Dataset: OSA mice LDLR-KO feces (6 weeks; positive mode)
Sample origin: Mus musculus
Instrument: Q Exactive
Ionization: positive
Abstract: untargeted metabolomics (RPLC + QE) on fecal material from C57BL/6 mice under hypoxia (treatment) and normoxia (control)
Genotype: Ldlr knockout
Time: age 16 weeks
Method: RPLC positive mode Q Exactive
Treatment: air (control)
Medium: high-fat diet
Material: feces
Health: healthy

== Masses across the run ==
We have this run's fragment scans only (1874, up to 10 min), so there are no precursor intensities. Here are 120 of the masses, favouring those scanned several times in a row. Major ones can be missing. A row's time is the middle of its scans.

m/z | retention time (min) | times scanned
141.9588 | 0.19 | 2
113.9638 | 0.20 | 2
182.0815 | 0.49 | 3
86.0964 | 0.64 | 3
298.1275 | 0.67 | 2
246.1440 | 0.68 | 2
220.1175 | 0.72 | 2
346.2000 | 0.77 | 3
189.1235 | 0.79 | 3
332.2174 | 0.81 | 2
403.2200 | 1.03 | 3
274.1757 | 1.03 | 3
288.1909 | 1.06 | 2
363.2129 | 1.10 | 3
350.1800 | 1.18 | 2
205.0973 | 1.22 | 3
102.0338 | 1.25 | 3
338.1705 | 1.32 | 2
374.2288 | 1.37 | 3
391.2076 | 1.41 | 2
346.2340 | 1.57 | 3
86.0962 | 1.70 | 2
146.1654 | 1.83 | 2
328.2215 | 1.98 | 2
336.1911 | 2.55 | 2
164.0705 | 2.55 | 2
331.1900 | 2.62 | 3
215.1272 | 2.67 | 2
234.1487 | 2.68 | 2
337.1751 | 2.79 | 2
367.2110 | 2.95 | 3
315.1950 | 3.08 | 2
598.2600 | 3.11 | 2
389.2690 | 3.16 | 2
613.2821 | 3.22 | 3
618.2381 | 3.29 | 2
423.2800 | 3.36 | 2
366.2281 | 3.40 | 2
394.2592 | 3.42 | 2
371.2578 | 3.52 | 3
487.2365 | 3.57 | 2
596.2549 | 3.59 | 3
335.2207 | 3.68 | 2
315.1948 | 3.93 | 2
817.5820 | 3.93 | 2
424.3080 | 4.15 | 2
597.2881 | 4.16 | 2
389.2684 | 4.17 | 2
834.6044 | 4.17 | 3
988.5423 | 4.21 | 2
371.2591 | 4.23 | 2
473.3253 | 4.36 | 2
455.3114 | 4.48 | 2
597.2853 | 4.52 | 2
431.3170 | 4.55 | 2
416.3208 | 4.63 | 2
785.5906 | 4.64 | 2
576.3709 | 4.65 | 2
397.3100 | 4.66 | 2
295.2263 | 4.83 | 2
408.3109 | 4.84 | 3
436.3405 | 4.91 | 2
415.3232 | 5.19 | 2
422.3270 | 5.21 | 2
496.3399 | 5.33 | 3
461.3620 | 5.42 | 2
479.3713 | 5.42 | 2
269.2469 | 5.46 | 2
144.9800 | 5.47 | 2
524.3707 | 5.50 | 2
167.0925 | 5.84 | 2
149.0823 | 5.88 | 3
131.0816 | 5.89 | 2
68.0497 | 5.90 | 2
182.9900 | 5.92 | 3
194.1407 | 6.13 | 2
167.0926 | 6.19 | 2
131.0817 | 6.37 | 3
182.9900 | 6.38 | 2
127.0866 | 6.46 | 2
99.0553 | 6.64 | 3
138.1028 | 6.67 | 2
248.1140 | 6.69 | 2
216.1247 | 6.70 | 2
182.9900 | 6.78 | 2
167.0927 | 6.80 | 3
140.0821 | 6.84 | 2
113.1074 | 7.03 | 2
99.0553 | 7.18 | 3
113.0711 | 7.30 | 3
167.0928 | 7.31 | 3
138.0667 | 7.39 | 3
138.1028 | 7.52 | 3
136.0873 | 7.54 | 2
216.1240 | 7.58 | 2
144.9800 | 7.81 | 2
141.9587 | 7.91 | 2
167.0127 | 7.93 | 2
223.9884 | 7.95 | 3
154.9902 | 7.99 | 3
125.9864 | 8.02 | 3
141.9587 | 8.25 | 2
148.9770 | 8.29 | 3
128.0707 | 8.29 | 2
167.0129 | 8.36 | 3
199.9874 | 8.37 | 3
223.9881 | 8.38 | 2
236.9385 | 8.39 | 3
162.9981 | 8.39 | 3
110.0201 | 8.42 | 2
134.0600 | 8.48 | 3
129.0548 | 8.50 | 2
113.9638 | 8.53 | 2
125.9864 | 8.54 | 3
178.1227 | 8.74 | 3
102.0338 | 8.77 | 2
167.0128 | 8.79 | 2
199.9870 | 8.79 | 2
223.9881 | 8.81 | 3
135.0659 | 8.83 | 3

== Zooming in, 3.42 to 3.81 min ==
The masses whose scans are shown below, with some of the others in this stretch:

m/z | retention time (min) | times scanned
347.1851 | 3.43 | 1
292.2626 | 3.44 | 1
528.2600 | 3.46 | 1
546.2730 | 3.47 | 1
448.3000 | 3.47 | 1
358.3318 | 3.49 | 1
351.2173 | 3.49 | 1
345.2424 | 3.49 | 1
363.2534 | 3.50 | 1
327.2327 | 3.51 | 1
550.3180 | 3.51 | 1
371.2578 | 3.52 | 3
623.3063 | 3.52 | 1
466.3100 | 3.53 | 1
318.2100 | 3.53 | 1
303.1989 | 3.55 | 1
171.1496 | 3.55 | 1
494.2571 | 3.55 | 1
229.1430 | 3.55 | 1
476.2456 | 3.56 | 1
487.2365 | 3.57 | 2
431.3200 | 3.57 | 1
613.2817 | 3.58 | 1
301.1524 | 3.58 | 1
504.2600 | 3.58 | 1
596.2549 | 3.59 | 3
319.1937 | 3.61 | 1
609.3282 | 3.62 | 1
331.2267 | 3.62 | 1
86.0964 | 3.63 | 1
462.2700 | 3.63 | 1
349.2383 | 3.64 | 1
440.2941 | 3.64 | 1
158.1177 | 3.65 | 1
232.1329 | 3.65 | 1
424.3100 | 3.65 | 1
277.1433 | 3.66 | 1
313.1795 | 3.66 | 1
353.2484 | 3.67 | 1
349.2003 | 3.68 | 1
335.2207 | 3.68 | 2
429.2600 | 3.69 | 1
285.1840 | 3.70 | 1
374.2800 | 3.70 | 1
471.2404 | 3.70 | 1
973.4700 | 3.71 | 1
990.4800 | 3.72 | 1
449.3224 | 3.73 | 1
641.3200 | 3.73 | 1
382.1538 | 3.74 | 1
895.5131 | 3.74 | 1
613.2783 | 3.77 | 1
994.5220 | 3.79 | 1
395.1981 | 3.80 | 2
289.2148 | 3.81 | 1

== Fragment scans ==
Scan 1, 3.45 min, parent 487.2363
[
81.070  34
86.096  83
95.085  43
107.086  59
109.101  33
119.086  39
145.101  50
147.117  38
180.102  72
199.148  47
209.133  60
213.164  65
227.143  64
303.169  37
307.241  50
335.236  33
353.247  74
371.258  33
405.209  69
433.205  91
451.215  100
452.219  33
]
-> Mass differences fit 2 H2O to 451.215, 3 H2O to 433.205. Low-mass fragments fit 147.117 C11H15+, 145.101 C11H13+, 119.086 C9H11+, 109.101 C8H13+, 107.086 C8H11+, 95.085 C7H11+, 86.096 C5H12N+, 81.070 C6H9+. Commonly read as 86.096 (leucine or isoleucine immonium), though other structures fit.

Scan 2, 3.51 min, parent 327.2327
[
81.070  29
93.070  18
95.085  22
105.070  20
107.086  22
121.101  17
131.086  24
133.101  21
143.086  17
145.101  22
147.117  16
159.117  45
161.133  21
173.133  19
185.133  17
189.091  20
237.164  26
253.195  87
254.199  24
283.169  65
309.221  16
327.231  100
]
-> Mass differences fit H2O to 309.221. Low-mass fragments fit 173.133 C13H17+, 161.133 C12H17+, 159.117 C12H15+, 147.117 C11H15+, 145.101 C11H13+, 143.086 C11H11+, 133.101 C10H13+, 131.086 C10H11+, 121.101 C9H13+, 107.086 C8H11+, 105.070 C8H9+, 95.085 C7H11+, 93.070 C7H9+, 81.070 C6H9+.

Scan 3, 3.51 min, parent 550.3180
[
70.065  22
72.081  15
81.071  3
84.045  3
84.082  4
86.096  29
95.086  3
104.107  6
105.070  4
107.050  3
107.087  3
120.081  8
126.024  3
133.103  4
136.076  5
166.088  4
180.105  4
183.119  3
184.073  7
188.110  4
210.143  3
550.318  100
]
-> Low-mass fragments fit 120.081 C8H10N+, 107.087 C8H11+, 107.050 C7H7O+, 105.070 C8H9+, 104.107 C5H14NO+, 95.086 C7H11+, 86.096 C5H12N+, 84.082 C5H10N+, 84.045 C4H6NO+, 81.071 C6H9+, 72.081 C4H10N+, 70.065 C4H8N+. Commonly read as 120.081 (phenylalanine immonium), 104.107 (choline), 70.065 (proline immonium), though other structures fit.

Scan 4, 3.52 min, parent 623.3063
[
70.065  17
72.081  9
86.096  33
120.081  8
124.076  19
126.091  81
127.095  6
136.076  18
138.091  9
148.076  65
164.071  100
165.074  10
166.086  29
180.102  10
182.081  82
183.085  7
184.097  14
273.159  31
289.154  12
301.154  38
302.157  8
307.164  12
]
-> Best ion formula, uncertain: C33H43N4O8+. This spectrum alone may not be enough to confirm it. (p = 0.58).
Peak assignments:
307.164 C16H23N2O4+
301.154 C17H21N2O3+
289.154 C16H21N2O3+
273.159 C16H21N2O2+
184.097 C9H14NO3+
182.081 C9H12NO3+
180.102 C10H14NO2+
166.086 C9H12NO2+
164.071 C9H10NO2+
148.076 C9H10NO+
138.091 C8H12NO+
136.076 C8H10NO+
126.091 C7H12NO+
124.076 C7H10NO+
120.081 C8H10N+
86.096 C5H12N+
72.081 C4H10N+
70.065 C4H8N+

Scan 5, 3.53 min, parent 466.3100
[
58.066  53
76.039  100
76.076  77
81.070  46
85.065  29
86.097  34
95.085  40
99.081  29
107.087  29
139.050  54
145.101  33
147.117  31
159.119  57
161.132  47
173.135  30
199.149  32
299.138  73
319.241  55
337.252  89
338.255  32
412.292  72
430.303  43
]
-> Low-mass fragments fit 161.132 C12H17+, 147.117 C11H15+, 145.101 C11H13+, 95.085 C7H11+, 86.097 C5H12N+, 81.070 C6H9+, 76.076 C3H10NO+, 76.039 C2H6NO2+, 58.066 C3H8N+. Commonly read as 86.097 (leucine or isoleucine immonium), though other structures fit.

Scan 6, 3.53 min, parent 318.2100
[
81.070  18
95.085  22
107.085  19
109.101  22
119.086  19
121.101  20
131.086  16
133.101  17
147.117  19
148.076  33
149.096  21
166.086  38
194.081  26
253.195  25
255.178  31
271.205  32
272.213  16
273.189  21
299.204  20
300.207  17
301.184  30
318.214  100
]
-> Mass differences fit NH3 to 301.184, CH3NO to 273.189. Low-mass fragments fit 109.101 C8H13+, 107.085 C8H11+, 95.085 C7H11+, 81.070 C6H9+.

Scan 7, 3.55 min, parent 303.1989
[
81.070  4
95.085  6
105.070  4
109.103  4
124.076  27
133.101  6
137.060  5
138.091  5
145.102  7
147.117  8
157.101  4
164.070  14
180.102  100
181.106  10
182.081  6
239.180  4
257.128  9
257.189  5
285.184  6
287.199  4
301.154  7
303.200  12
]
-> Low-mass fragments fit 95.085 C7H11+.

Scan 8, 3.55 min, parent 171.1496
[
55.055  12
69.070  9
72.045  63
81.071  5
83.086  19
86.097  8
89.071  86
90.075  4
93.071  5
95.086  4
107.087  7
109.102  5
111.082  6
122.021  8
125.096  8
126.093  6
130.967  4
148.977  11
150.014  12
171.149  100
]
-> [M+H]+ of C9H18N2O; best candidate, uncertain: 3-Cyclohexyl-1,1-dimethylurea, CN(C)C(=O)NC1CCCCC1. (p = 0.61).
Peak assignments:
171.149 C9H19N2O+ (precursor)
125.096 C8H13O+ loss of CH6N2
111.082 C7H11O+ loss of C2H8N2
107.087 C8H11+
95.086 C7H11+ loss of C2H8N2O
93.071 C7H9+
89.071 C3H9N2O+ loss of C6H10
86.097 C5H12N+ loss of C4H7NO
83.086 C6H11+ loss of C3H8N2O
81.071 C6H9+ loss of C3H10N2O
72.045 C3H6NO+ loss of C6H13N
69.070 C5H9+ loss of C4H10N2O
55.055 C4H7+ loss of C5H12N2O
Chance of each structure for C9H18N2O [M+H]+:
3-Cyclohexyl-1,1-dimethylurea, CN(C)C(=O)NC1CCCCC1 (0.61)
other (0.39)

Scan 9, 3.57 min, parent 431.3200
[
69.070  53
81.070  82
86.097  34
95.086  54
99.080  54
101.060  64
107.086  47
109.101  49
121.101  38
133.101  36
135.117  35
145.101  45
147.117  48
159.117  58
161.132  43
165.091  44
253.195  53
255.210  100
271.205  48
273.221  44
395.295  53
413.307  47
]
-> Low-mass fragments fit 161.132 C12H17+, 159.117 C12H15+, 147.117 C11H15+, 145.101 C11H13+, 135.117 C10H15+, 133.101 C10H13+, 121.101 C9H13+, 109.101 C8H13+, 107.086 C8H11+, 95.086 C7H11+, 86.097 C5H12N+, 81.070 C6H9+, 69.070 C5H9+. Commonly read as 86.097 (leucine or isoleucine immonium), though other structures fit.

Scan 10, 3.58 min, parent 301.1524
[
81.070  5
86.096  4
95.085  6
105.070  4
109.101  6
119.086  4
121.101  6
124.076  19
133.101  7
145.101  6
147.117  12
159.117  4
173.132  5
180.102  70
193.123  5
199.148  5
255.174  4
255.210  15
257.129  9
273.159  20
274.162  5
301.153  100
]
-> Best ion formula, uncertain: C17H21N2O3+. This spectrum alone may not be enough to confirm it. (p = 0.70).
Peak assignments:
301.153 C17H21N2O3+ (precursor)
273.159 C16H21N2O2+ loss of CO
257.129 C15H17N2O2+ loss of C2H4O
199.148 C15H19+ loss of C2H2N2O3
193.123 C12H17O2+ loss of C5H4N2O
180.102 C10H14NO2+ loss of C7H7NO
173.132 C13H17+ loss of C4H4N2O3
159.117 C12H15+ loss of C5H6N2O3
147.117 C11H15+ loss of C6H6N2O3
145.101 C11H13+ loss of C6H8N2O3
133.101 C10H13+ loss of C7H8N2O3
124.076 C7H10NO+ loss of C10H11NO2
121.101 C9H13+ loss of C8H8N2O3
119.086 C9H11+ loss of C8H10N2O3
109.101 C8H13+ loss of C9H8N2O3
105.070 C8H9+ loss of C9H12N2O3
95.085 C7H11+
86.096 C5H12N+
81.070 C6H9+

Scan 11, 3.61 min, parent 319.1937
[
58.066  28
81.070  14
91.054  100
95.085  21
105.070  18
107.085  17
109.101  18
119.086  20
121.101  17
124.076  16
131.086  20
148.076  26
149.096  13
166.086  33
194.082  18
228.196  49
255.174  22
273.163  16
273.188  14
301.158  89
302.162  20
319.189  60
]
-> Mass differences fit CH2O2 to 273.188. Low-mass fragments fit 131.086 C10H11+, 121.101 C9H13+, 119.086 C9H11+, 109.101 C8H13+, 107.085 C8H11+, 105.070 C8H9+, 95.085 C7H11+, 91.054 C7H7+, 81.070 C6H9+, 58.066 C3H8N+. Commonly read as 91.054 (benzyl or tropylium), though other structures fit.

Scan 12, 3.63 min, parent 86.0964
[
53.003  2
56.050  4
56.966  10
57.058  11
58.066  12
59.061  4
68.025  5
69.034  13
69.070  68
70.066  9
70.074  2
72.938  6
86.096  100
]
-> C5H12N+; most likely C5H11N as [M+H]+. No structure assigned. (p = 0.76).
Peak assignments:
86.096 C5H12N+ (precursor)
70.066 C4H8N+ loss of CH4
69.070 C5H9+ loss of NH3
58.066 C3H8N+ loss of C2H4
56.050 C3H6N+ loss of C2H6

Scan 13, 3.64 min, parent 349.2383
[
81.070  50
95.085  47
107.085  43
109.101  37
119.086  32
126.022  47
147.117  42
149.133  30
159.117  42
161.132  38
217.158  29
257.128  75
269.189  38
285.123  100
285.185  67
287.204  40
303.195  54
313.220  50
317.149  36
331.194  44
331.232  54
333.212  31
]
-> Best ion formula, uncertain: C21H33O4+. (p = 0.71).
Peak assignments:
303.195 C19H27O3+ loss of C2H6O
285.185 C19H25O2+
269.189 C19H25O+
217.158 C15H21O+ loss of C6H12O3
161.132 C12H17+ loss of C9H16O4
159.117 C12H15+ loss of C9H18O4
149.133 C11H17+
147.117 C11H15+
119.086 C9H11+
109.101 C8H13+
107.085 C8H11+
95.085 C7H11+
81.070 C6H9+
Chance of each structure for C21H32O4 [M+H]+:
Alfadolone, CC12CC(=O)C3C(CCC4CC(O)CCC43C)C1CCC2C(=O)CO (0.09)
CC(=O)C1(O)CCC2C3CCC4CC(O)CCC4(C)C3C(=O)CC21C (0.07)
other (0.84)

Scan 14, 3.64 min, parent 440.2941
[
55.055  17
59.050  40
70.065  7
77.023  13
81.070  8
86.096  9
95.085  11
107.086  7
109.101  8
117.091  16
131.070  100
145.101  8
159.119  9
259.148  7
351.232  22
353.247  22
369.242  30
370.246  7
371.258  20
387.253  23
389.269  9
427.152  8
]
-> Low-mass fragments fit 145.101 C11H13+, 109.101 C8H13+, 107.086 C8H11+, 95.085 C7H11+, 86.096 C5H12N+, 81.070 C6H9+, 77.023 C2H5O3+, 70.065 C4H8N+, 59.050 C3H7O+, 55.055 C4H7+. Tentative formulas, best first: C23H42N3O3S+ 0.18; C24H43NO4P+ 0.14.

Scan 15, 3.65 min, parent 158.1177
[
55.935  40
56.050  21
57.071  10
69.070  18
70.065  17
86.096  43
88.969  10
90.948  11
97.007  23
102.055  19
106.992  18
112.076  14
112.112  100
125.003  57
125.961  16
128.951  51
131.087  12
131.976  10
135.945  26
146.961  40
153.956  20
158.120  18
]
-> C8H16NO2+; most likely C8H15NO2 as [M+H]+. No structure assigned. Some main peaks are unassigned, so the spectrum may be mixed.

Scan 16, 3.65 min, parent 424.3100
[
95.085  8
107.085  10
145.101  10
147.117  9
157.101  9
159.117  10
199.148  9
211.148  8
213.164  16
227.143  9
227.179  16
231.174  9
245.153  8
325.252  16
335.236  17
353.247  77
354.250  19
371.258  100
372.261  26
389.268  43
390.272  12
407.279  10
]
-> Low-mass fragments fit 159.117 C12H15+, 157.101 C12H13+, 147.117 C11H15+, 145.101 C11H13+, 107.085 C8H11+, 95.085 C7H11+.

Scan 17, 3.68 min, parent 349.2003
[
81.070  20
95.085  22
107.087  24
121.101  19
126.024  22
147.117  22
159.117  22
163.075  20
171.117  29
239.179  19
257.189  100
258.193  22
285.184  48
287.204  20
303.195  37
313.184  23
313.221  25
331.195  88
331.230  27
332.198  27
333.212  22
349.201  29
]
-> C20H29O5+; most likely C20H28O5 as [M+H]+. No structure assigned. (p = 0.84).
Peak assignments:
349.201 C20H29O5+ (precursor)
303.195 C19H27O3+ loss of CH2O2
285.184 C19H25O2+ loss of CH2O2 + H2O
257.189 C18H25O+ loss of C2H4O4
239.179 C18H23+ loss of C2H6O5
171.117 C13H15+ loss of C7H14O5
163.075 C10H11O2+ loss of C10H18O3
159.117 C12H15+ loss of C8H14O5
147.117 C11H15+
121.101 C9H13+
95.085 C7H11+
81.070 C6H9+
Chance of each structure for C20H28O5 [M+H]+:
Gibberellin A14, C=C1CC23CC1CCC2C1(C)CCC(O)C(C)(C(=O)O)C1C3C(=O)O (0.37)
other (0.63)

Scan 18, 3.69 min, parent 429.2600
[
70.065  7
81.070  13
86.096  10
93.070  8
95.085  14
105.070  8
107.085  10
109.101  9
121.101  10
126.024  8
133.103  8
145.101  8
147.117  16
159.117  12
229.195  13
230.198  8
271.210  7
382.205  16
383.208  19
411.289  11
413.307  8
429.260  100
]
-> Low-mass fragments fit 159.117 C12H15+, 147.117 C11H15+, 145.101 C11H13+, 121.101 C9H13+, 109.101 C8H13+, 107.085 C8H11+, 105.070 C8H9+, 95.085 C7H11+, 93.070 C7H9+, 86.096 C5H12N+, 81.070 C6H9+, 70.065 C4H8N+. Commonly read as 86.096 (leucine or isoleucine immonium), 70.065 (proline immonium), though other structures fit.

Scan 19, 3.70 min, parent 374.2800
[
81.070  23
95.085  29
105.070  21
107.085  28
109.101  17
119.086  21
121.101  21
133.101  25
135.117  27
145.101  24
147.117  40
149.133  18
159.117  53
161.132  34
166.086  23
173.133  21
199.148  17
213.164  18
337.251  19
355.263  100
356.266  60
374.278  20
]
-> Low-mass fragments fit 173.133 C13H17+, 161.132 C12H17+, 159.117 C12H15+, 149.133 C11H17+, 147.117 C11H15+, 145.101 C11H13+, 135.117 C10H15+, 133.101 C10H13+, 121.101 C9H13+, 119.086 C9H11+, 109.101 C8H13+, 107.085 C8H11+, 105.070 C8H9+, 95.085 C7H11+, 81.070 C6H9+.

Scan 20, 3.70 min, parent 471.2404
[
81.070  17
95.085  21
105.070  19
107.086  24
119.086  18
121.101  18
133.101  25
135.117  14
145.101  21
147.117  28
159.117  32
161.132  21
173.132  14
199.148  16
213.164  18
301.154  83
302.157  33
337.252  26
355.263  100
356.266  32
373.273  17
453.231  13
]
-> Best ion formula, uncertain: C24H39O7S+. (p = 0.74).
Peak assignments:
453.231 C24H37O6S+ loss of H2O
373.273 C24H37O3+ loss of H2O4S
213.164 C16H21+
199.148 C15H19+
173.132 C13H17+
161.132 C12H17+
159.117 C12H15+
147.117 C11H15+
145.101 C11H13+
135.117 C10H15+
133.101 C10H13+
121.101 C9H13+
119.086 C9H11+
107.086 C8H11+
105.070 C8H9+
95.085 C7H11+
81.070 C6H9+

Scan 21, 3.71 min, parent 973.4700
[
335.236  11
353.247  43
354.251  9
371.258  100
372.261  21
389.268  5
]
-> Best ion formula, uncertain: C48H77O16S2+. Another ion of the same compound would help confirm this. (p = 0.89).
Peak assignments:
389.268 C24H37O4+
371.258 C24H35O3+
353.247 C24H33O2+
335.236 C24H31O+

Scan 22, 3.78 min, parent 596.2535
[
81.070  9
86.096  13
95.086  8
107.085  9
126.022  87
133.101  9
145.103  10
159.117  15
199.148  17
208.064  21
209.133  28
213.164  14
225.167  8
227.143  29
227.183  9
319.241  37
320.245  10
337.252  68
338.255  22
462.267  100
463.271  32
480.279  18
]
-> Tentatively 3-Sulfocholyltaurine, CC(CCC(=O)NCCS(=O)(=O)O)C1CCC2C3C(O)CC4CC(OS(=O)(=O)O)CCC4(C)C3CC(O)C12C or a related isomer (C26H45NO10S2, [M+H]+). (p = 0.52).
Peak assignments:
462.267 C22H40NO9+ loss of C4H6OS2
337.252 C24H33O+
319.241 C24H31+
227.183 C14H27S+
227.143 C16H19O+
225.167 C14H25S+
213.164 C16H21+
209.133 C16H17+
208.064 C7H14NO4S+
199.148 C15H19+
159.117 C12H15+
133.101 C10H13+
126.022 C2H8NO3S+
107.085 C8H11+
95.086 C7H11+
86.096 C5H12N+
81.070 C6H9+
Chance of each structure for C26H45NO10S2 [M+H]+:
3-Sulfocholyltaurine, CC(CCC(=O)NCCS(=O)(=O)O)C1CCC2C3C(O)CC4CC(OS(=O)(=O)O)CCC4(C)C3CC(O)C12C (0.40)
CC(CCC(=O)NCCS(=O)(=O)O)C1CCC2C3C(OS(=O)(=O)O)CC4CC(O)CCC4(C)C3CC(O)C12C (0.13)
CC(CCC(=O)NCCS(=O)(=O)O)C1CCC2C3C(OS(=O)(=O)O)C(O)C4CC(O)CCC4(C)C3CCC12C (0.06)
other (0.41)

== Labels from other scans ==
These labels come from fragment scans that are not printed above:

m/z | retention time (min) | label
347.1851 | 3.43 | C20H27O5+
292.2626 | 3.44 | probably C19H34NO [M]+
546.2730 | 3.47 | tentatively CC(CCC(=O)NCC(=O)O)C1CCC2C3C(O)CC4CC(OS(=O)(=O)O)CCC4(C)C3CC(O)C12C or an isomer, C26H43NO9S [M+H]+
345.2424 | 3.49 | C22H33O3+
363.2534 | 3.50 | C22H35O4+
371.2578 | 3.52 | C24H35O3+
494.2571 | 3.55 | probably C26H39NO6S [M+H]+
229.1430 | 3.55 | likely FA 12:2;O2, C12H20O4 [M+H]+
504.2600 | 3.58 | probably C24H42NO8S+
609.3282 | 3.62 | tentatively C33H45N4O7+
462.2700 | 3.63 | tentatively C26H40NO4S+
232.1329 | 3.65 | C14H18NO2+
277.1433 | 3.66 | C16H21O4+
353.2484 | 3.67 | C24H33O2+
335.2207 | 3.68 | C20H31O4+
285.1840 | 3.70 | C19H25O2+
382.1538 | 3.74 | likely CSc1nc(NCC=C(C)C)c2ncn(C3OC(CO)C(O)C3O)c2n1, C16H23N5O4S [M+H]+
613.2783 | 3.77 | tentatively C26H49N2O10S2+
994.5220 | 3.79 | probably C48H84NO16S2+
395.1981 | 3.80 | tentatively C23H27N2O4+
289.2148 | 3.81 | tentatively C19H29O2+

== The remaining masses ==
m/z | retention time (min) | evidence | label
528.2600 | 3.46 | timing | probably [M+H-H2O]+ of the molecule that gives 546.2730 (C26H43NO9S)
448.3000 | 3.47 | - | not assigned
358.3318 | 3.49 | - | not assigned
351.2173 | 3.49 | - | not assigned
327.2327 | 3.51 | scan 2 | not assigned
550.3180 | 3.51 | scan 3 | not assigned
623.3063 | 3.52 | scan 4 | tentatively C33H43N4O8+
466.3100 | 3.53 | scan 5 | not assigned
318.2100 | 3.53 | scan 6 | not assigned
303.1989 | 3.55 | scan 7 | not assigned
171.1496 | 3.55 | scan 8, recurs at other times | tentatively 3-Cyclohexyl-1,1-dimethylurea, C9H18N2O [M+H]+ (perhaps background, or a peak's tail)
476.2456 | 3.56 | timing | probably [M+H-H2O]+ of the molecule that gives 494.2571 (C26H39NO6S)
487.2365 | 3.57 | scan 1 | not assigned
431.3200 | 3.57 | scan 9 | not assigned
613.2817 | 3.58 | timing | probably [M+NH4]+ of the molecule that gives 596.2549 (tentatively 3-Sulfocholyltaurine or an isomer)
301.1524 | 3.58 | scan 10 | tentatively C17H21N2O3+
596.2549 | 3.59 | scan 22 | tentatively 3-Sulfocholyltaurine or an isomer, C26H45NO10S2 [M+H]+
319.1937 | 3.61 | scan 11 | not assigned
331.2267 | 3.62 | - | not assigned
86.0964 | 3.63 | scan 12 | probably C5H11N [M+H]+
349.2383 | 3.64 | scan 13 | tentatively C21H33O4+
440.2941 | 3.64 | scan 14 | not assigned
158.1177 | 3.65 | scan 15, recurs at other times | probably C8H15NO2 [M+H]+ (the spectrum may be mixed) (perhaps background, or a peak's tail)
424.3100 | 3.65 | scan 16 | not assigned
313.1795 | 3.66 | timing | probably [M+H-2H2O]+ of the molecule that gives 349.2003 (C20H28O5)
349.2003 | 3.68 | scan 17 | probably C20H28O5 [M+H]+
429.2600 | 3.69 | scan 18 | not assigned
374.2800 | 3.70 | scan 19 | not assigned
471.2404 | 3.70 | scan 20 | tentatively C24H39O7S+
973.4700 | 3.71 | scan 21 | tentatively C48H77O16S2+
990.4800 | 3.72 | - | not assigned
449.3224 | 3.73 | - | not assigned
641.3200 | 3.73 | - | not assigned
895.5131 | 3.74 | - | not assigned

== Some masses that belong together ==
- At 3.47 min, 2 masses probably come from one molecule, tentatively CC(CCC(=O)NCC(=O)O)C1CCC2C3C(O)CC4CC(OS(=O)(=O)O)CCC4(C)C3CC(O)C12C or an isomer (C26H43NO9S): 546.2730 [M+H]+ and 528.2600 [M+H-H2O]+.
- At 3.55 min, 2 masses probably come from one molecule, C26H39NO6S: 494.2571 [M+H]+ and 476.2456 [M+H-H2O]+.
- At 3.59 min, 2 masses probably come from one molecule, tentatively 3-Sulfocholyltaurine or an isomer (C26H45NO10S2): 596.2549 [M+H]+ and 613.2817 [M+NH4]+.
- At 3.68 min, 2 masses probably come from one molecule, C20H28O5: 349.2003 [M+H]+ and 313.1795 [M+H-2H2O]+.